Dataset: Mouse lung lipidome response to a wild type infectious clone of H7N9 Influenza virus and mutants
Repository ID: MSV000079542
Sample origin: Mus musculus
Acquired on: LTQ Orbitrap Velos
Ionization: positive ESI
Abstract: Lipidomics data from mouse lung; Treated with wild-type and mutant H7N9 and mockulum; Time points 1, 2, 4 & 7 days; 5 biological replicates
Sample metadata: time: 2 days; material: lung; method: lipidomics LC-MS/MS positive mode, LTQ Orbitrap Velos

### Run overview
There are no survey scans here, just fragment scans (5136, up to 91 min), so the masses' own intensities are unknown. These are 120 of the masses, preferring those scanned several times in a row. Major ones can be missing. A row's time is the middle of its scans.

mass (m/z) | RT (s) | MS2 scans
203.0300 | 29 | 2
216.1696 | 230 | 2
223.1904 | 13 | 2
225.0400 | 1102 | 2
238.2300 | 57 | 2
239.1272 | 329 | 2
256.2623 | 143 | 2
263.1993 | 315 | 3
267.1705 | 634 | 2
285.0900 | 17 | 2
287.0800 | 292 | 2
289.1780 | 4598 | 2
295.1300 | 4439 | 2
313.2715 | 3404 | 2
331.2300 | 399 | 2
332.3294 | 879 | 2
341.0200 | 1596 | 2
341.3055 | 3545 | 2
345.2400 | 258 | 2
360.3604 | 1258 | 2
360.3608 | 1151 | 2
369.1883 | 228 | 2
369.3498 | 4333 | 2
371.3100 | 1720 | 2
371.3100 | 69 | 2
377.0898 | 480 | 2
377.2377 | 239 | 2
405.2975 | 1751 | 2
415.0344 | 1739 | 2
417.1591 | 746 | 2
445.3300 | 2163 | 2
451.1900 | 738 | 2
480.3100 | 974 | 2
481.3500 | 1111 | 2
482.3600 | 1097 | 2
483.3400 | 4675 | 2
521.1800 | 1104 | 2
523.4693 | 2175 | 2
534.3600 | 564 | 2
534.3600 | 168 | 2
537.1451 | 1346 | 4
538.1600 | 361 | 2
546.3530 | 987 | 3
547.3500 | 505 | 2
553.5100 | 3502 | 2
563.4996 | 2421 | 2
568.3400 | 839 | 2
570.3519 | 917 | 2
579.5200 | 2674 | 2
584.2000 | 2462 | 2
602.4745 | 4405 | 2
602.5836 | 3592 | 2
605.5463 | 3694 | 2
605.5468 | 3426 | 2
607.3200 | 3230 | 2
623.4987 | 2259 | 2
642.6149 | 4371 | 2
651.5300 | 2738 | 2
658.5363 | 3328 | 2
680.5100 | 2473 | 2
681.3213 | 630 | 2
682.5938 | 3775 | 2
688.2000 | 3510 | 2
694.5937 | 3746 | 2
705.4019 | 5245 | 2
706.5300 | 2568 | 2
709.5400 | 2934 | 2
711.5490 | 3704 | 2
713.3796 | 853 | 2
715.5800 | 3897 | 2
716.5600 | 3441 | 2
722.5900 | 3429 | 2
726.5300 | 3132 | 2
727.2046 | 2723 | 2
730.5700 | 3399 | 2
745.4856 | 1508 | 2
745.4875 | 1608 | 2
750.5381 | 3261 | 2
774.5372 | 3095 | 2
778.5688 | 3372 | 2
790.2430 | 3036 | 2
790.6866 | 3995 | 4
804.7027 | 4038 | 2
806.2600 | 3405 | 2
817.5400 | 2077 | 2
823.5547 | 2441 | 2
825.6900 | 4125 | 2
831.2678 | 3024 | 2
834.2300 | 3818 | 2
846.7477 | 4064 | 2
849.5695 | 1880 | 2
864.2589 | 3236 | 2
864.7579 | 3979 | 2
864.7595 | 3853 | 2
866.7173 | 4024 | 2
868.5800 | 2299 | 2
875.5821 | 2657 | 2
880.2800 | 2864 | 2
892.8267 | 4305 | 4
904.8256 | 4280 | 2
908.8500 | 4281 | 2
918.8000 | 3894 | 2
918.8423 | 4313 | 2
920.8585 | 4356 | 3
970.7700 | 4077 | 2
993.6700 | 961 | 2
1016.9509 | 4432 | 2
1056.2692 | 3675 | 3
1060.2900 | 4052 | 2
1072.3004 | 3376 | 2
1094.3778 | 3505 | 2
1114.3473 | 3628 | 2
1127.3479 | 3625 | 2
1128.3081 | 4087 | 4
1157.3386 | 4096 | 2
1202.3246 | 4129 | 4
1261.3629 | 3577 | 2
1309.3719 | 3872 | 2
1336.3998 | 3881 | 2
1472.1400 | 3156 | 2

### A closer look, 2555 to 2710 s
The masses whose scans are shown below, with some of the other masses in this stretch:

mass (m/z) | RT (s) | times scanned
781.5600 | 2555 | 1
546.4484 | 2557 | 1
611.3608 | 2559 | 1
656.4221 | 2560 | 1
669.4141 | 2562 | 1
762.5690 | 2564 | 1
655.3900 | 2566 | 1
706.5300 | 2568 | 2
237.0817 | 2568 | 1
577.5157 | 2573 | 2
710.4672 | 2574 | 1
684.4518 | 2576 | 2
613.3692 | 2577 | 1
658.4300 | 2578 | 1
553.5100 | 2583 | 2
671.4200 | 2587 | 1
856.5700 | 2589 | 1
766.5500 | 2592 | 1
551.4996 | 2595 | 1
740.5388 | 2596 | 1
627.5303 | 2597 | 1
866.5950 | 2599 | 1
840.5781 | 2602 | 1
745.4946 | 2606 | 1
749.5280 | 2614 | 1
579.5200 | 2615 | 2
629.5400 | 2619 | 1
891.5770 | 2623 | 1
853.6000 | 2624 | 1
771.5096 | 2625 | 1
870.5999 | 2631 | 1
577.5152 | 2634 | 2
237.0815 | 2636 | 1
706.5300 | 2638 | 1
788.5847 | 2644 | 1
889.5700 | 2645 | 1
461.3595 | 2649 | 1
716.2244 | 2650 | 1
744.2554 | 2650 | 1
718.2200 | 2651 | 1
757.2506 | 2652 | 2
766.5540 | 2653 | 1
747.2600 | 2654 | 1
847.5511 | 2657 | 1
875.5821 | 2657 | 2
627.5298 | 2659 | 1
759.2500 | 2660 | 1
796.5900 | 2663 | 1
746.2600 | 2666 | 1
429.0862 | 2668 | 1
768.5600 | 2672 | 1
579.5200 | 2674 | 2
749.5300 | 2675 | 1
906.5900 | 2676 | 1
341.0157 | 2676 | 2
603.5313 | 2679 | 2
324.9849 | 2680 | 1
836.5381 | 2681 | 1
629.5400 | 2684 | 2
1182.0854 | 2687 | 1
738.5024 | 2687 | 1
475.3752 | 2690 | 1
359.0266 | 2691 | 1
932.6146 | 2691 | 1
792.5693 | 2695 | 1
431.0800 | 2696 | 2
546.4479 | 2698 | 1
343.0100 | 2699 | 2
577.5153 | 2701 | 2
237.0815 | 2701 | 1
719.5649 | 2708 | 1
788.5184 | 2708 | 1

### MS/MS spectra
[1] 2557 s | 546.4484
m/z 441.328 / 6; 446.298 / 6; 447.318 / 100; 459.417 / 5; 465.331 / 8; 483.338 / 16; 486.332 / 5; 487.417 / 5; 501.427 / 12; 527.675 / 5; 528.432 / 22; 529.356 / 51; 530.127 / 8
Tentative composition C34H60NO4+. Much of the strong signal is not assigned to this ion.

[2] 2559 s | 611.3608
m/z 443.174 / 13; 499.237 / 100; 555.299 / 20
Tentative composition C40H52O3P+. Likely class: Benzene and substituted derivatives.
Peaks: 555.299 = C36H44O3P+ loss of C4H8 | 499.237 = C32H36O3P+ loss of C8H16 | 443.174 = C28H28O3P+ loss of C12H24
Possible structures for C40H51O3P [M+H]+ (probability): 10% CC(C)(C)c1ccc(OP(Oc2ccc(-c3ccccc3)cc2)Oc2ccc(C(C)(C)C)cc2C(C)(C)C)c(C(C)(C)C)c1 (in silico) | 90% not listed

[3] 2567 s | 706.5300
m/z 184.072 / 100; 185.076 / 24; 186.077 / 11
Likely formula C38H76NO8P ([M+H]+, ion C38H77NO8P+). Likely class: Glycerophospholipids.
Peaks: 184.072 = C5H15NO4P+

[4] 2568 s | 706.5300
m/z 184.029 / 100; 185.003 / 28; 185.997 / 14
Ion formula C38H77NO8P+; adduct and structure open. This scan alone may not settle the call.

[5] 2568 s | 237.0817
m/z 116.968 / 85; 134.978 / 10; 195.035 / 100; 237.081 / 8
Reads as inorganic or metal-containing ion.

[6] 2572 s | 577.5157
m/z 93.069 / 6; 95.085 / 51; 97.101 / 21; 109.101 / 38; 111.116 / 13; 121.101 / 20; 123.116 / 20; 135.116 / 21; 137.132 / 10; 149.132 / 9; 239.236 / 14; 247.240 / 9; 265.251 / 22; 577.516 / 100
Ion formula C37H69O4+; adduct and structure open. Likely class: Glycerolipids.
Peaks: 577.516 = C37H69O4+ precursor | 265.251 = C18H33O+ | 247.240 = C18H31+ | 239.236 = C16H31O+ | 149.132 = C11H17+ | 137.132 = C10H17+ | 135.116 = C10H15+ | 123.116 = C9H15+ | 121.101 = C9H13+ | 111.116 = C8H15+ | 109.101 = C8H13+ | 97.101 = C7H13+ | 95.085 = C7H11+ | 93.069 = C7H9+

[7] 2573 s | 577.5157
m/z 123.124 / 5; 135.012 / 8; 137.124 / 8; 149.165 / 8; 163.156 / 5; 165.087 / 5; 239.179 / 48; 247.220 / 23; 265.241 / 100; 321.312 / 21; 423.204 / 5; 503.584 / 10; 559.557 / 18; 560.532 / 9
Ion formula C37H69O4+; adduct and structure open. This scan alone may not settle the call.

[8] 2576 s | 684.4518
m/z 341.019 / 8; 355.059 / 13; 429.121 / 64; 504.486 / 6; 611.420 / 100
Reads as siloxane background ion. This scan alone may not settle the call.

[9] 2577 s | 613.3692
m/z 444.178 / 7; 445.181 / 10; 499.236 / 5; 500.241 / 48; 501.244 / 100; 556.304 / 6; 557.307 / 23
Tentative composition C36H53O8+. Another ion of the same compound would help confirm this.
Peaks: 557.307 = C32H45O8+ loss of C4H8 | 501.244 = C28H37O8+ loss of C8H16

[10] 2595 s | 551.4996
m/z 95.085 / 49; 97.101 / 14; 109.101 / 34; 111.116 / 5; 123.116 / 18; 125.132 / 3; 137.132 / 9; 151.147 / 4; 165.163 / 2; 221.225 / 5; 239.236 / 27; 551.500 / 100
Ion formula C35H67O4+; adduct and structure open. Likely class: Glycerolipids.
Peaks: 551.500 = C35H67O4+ precursor | 239.236 = C16H31O+ | 221.225 = C16H29+ | 165.163 = C12H21+ | 151.147 = C11H19+ | 137.132 = C10H17+ | 125.132 = C9H17+ | 123.116 = C9H15+ | 111.116 = C8H15+ | 109.101 = C8H13+ | 97.101 = C7H13+ | 95.085 = C7H11+

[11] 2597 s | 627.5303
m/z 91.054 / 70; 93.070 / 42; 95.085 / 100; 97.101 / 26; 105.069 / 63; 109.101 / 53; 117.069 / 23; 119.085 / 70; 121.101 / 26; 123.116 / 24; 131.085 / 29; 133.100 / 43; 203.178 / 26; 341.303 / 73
Tentative composition C41H71O4+.
Peaks: 341.303 = C21H41O3+ | 203.178 = C15H23+ | 133.100 = C10H13+ | 131.085 = C10H11+ | 123.116 = C9H15+ | 121.101 = C9H13+ | 119.085 = C9H11+ | 117.069 = C9H9+ | 109.101 = C8H13+ | 105.069 = C8H9+ | 97.101 = C7H13+ | 95.085 = C7H11+ | 93.070 = C7H9+ | 91.054 = C7H7+

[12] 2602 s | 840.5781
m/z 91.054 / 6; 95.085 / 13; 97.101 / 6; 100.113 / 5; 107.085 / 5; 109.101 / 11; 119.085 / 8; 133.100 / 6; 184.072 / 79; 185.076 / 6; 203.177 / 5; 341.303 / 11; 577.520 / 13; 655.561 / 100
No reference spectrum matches. No formula scored well. Low-mass fragments fit 119.085 C9H11+, 109.101 C8H13+, 107.085 C8H11+, 97.101 C7H13+, 95.085 C7H11+, 91.054 C7H7+.

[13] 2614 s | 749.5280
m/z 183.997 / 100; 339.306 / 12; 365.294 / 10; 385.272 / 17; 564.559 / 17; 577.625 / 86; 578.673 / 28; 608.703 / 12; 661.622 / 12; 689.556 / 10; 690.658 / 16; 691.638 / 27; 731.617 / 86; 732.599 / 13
Tentative composition C40H78O10P+. This scan alone may not settle the call. Much of the strong signal is not assigned to this ion.

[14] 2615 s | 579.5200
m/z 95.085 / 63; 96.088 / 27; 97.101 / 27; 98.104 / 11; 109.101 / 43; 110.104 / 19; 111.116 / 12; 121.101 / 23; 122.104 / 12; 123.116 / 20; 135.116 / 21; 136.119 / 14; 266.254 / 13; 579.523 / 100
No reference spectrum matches. No formula scored well. Low-mass fragments fit 135.116 C10H15+, 123.116 C9H15+, 121.101 C9H13+, 111.116 C8H15+, 109.101 C8H13+, 97.101 C7H13+, 95.085 C7H11+.

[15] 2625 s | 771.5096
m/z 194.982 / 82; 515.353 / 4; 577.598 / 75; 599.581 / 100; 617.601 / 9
Tentative composition C40H77NaO10P+.

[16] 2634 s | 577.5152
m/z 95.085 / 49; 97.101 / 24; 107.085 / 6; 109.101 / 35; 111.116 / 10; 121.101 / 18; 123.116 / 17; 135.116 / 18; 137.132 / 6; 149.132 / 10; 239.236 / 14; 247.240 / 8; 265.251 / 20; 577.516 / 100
Ion formula C37H69O4+; adduct and structure open. Likely class: Glycerolipids.
Peaks: 577.516 = C37H69O4+ precursor | 265.251 = C18H33O+ | 247.240 = C18H31+ | 239.236 = C16H31O+ | 149.132 = C11H17+ | 137.132 = C10H17+ | 135.116 = C10H15+ | 123.116 = C9H15+ | 121.101 = C9H13+ | 111.116 = C8H15+ | 109.101 = C8H13+ | 107.085 = C8H11+ | 97.101 = C7H13+ | 95.085 = C7H11+

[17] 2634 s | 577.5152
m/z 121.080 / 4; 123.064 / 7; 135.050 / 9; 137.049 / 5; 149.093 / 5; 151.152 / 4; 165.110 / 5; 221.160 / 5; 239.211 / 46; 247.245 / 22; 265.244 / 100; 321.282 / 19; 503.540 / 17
Ion formula C37H69O4+; adduct and structure open. This scan alone may not settle the call. Much of the strong signal is not assigned to this ion.

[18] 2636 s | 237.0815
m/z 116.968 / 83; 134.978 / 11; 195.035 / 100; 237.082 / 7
Reads as inorganic or metal-containing ion.

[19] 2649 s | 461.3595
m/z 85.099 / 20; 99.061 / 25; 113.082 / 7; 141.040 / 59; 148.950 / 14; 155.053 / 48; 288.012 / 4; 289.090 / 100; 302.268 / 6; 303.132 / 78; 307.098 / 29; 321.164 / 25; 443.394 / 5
Ion formula C29H49O4+; adduct and structure open. This scan alone may not settle the call. Much of the strong signal is not assigned to this ion.

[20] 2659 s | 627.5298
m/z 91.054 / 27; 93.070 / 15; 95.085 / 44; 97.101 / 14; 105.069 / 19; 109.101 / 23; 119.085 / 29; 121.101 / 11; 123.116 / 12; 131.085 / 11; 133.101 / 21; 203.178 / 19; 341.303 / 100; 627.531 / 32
Tentative composition C41H71O4+.
Peaks: 627.531 = C41H71O4+ precursor | 341.303 = C21H41O3+ | 203.178 = C15H23+ | 133.101 = C10H13+ | 131.085 = C10H11+ | 123.116 = C9H15+ | 121.101 = C9H13+ | 119.085 = C9H11+ | 109.101 = C8H13+ | 105.069 = C8H9+ | 97.101 = C7H13+ | 95.085 = C7H11+ | 93.070 = C7H9+ | 91.054 = C7H7+

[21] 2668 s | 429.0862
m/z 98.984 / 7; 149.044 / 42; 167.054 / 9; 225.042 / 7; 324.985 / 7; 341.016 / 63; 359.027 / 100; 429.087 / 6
Reads as siloxane background ion.

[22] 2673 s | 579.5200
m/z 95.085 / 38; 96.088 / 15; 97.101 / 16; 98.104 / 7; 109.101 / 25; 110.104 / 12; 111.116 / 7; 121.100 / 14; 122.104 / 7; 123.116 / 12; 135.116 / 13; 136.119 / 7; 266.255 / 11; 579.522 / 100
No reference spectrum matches. No formula scored well. Low-mass fragments fit 135.116 C10H15+, 123.116 C9H15+, 121.100 C9H13+, 111.116 C8H15+, 109.101 C8H13+, 97.101 C7H13+, 95.085 C7H11+.

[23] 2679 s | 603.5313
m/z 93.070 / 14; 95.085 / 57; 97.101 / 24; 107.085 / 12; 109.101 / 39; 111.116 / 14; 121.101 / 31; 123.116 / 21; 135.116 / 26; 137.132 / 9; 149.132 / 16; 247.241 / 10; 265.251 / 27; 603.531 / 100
Likely formula C39H72O5 ([M+H-H2O]+, ion C39H71O4+). Likely class: Glycerolipids.
Peaks: 603.531 = C39H71O4+ precursor | 265.251 = C18H33O+ | 247.241 = C18H31+ | 149.132 = C11H17+ | 137.132 = C10H17+ | 135.116 = C10H15+ | 123.116 = C9H15+ | 121.101 = C9H13+ | 111.116 = C8H15+ | 109.101 = C8H13+ | 107.085 = C8H11+ | 97.101 = C7H13+ | 95.085 = C7H11+ | 93.070 = C7H9+

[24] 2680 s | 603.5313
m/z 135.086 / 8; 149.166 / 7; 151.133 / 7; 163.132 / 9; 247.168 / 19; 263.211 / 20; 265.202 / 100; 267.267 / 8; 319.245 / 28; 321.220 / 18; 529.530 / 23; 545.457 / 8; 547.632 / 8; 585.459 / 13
Tentative composition C39H71O4+.

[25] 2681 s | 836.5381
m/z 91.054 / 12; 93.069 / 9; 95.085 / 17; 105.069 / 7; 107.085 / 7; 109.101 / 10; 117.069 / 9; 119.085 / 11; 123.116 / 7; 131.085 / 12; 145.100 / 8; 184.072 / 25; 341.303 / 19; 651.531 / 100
[M+H]+ of PS 40:6, C46H78NO10P (rule-based lipid annotation).
Peaks: 341.303 = C21H41O3+ | 145.100 = C11H13+ | 131.085 = C10H11+ | 123.116 = C9H15+ | 119.085 = C9H11+ | 117.069 = C9H9+ | 109.101 = C8H13+ | 107.085 = C8H11+ | 105.069 = C8H9+ | 95.085 = C7H11+ | 93.069 = C7H9+ | 91.054 = C7H7+

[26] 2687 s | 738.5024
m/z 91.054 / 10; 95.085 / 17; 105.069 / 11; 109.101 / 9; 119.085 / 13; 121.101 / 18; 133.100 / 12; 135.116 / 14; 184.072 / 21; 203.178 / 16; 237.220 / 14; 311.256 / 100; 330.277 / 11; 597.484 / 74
Ion formula C41H73NO8P+; adduct and structure open. Likely class: Glycerophospholipids.
Peaks: 597.484 = C39H65O4+ loss of C2H8NO4P | 330.277 = C22H36NO+ | 311.256 = C19H35O3+ | 237.220 = C16H29O+ | 203.178 = C15H23+ | 184.072 = C5H15NO4P+ | 135.116 = C10H15+ | 133.100 = C10H13+ | 121.101 = C9H13+ | 119.085 = C9H11+ | 109.101 = C8H13+ | 105.069 = C8H9+ | 95.085 = C7H11+ | 91.054 = C7H7+

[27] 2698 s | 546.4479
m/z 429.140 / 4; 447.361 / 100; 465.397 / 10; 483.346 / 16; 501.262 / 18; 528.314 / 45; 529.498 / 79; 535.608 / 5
Tentative composition C34H60NO4+. Much of the strong signal is not assigned to this ion.

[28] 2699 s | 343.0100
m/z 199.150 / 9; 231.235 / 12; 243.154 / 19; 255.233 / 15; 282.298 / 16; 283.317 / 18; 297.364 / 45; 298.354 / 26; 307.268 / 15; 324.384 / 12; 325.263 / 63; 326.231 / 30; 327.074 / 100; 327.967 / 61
Reads as inorganic or metal-containing ion. This scan alone may not settle the call.

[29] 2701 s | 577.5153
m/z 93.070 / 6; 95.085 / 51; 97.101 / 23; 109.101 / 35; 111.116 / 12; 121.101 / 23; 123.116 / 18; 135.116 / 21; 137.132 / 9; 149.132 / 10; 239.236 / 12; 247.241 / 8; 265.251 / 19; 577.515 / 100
Ion formula C37H69O4+; adduct and structure open. Likely class: Glycerolipids.
Peaks: 577.515 = C37H69O4+ precursor | 265.251 = C18H33O+ | 247.241 = C18H31+ | 239.236 = C16H31O+ | 149.132 = C11H17+ | 137.132 = C10H17+ | 135.116 = C10H15+ | 123.116 = C9H15+ | 121.101 = C9H13+ | 111.116 = C8H15+ | 109.101 = C8H13+ | 97.101 = C7H13+ | 95.085 = C7H11+ | 93.070 = C7H9+

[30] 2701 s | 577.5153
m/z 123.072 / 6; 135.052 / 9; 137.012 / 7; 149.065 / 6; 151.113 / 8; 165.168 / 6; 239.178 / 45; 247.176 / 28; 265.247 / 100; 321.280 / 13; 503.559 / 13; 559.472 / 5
Tentative composition C37H69O4+.

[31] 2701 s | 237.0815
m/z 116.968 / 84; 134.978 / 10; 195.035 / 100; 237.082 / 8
Reads as inorganic or metal-containing ion.

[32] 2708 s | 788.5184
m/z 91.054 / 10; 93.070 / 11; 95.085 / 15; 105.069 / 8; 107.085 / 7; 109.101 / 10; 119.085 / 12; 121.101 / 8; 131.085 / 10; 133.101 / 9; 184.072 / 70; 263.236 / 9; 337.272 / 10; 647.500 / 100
Ion formula C45H75NO8P+; adduct and structure open. Likely class: Glycerophospholipids.
Peaks: 647.500 = C43H67O4+ loss of C2H8NO4P | 337.272 = C21H37O3+ | 263.236 = C18H31O+ | 184.072 = C5H15NO4P+ | 133.101 = C10H13+ | 131.085 = C10H11+ | 121.101 = C9H13+ | 119.085 = C9H11+ | 109.101 = C8H13+ | 107.085 = C8H11+ | 105.069 = C8H9+ | 95.085 = C7H11+ | 93.070 = C7H9+ | 91.054 = C7H7+

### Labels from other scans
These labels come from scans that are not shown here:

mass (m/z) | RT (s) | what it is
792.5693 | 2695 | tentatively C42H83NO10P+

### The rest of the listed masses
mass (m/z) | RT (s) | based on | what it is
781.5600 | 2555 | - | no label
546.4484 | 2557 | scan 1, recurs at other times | tentatively C34H60NO4+ (the spectrum may be mixed) (perhaps background, or a peak's tail)
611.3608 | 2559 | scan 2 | tentatively C40H52O3P+
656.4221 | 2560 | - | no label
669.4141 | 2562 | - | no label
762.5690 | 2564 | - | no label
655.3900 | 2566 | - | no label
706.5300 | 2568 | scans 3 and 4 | probably C38H76NO8P [M+H]+
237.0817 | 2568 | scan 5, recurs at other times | probably an inorganic or metal-containing ion (perhaps background, or a peak's tail)
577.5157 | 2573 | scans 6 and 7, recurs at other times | C37H69O4+ (perhaps background, or a peak's tail)
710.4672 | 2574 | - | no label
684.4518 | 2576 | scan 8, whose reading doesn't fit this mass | no label
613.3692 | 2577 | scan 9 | tentatively C36H53O8+
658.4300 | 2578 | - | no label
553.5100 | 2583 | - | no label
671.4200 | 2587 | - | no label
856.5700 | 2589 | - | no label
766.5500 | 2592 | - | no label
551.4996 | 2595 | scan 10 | C35H67O4+
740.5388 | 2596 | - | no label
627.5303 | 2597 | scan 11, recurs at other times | tentatively C41H71O4+ (perhaps background, or a peak's tail)
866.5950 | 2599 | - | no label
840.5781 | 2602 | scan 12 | no label
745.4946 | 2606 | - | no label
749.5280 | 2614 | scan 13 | tentatively C40H78O10P+ (the spectrum may be mixed)
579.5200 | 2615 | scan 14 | no label
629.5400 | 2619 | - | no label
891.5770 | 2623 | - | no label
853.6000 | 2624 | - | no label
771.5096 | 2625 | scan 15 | tentatively C40H77NaO10P+
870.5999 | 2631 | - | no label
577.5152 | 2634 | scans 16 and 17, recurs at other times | C37H69O4+ (perhaps background, or a peak's tail)
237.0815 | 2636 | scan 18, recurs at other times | probably an inorganic or metal-containing ion (perhaps background, or a peak's tail)
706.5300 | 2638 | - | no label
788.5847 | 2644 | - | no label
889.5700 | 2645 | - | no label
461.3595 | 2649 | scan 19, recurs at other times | probably C29H49O4+ (the spectrum may be mixed) (perhaps background, or a peak's tail)
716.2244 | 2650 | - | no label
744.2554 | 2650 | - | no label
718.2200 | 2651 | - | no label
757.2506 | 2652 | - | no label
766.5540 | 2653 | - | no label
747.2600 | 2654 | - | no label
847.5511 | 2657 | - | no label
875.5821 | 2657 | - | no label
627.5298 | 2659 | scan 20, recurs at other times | tentatively C41H71O4+ (perhaps background, or a peak's tail)
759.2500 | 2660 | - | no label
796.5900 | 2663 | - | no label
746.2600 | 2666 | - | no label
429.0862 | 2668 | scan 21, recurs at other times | probably a siloxane background ion (perhaps background, or a peak's tail)
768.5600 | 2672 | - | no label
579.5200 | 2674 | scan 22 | no label
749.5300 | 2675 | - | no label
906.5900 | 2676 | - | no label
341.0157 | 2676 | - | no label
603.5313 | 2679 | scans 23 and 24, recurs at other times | probably C39H72O5 [M+H-H2O]+ (perhaps background, or a peak's tail)
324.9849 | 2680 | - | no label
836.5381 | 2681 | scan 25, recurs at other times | PS 40:6, C46H78NO10P [M+H]+ (perhaps background, or a peak's tail)
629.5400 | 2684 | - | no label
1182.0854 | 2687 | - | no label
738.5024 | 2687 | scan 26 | C41H73NO8P+
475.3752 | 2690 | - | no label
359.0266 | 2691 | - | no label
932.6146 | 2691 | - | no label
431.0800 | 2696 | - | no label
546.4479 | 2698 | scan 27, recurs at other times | tentatively C34H60NO4+ (the spectrum may be mixed) (perhaps background, or a peak's tail)
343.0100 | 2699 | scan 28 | probably an inorganic or metal-containing ion
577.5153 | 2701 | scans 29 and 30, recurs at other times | C37H69O4+ (perhaps background, or a peak's tail)
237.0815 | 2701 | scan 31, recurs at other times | probably an inorganic or metal-containing ion (perhaps background, or a peak's tail)
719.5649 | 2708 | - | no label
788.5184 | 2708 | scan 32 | C45H75NO8P+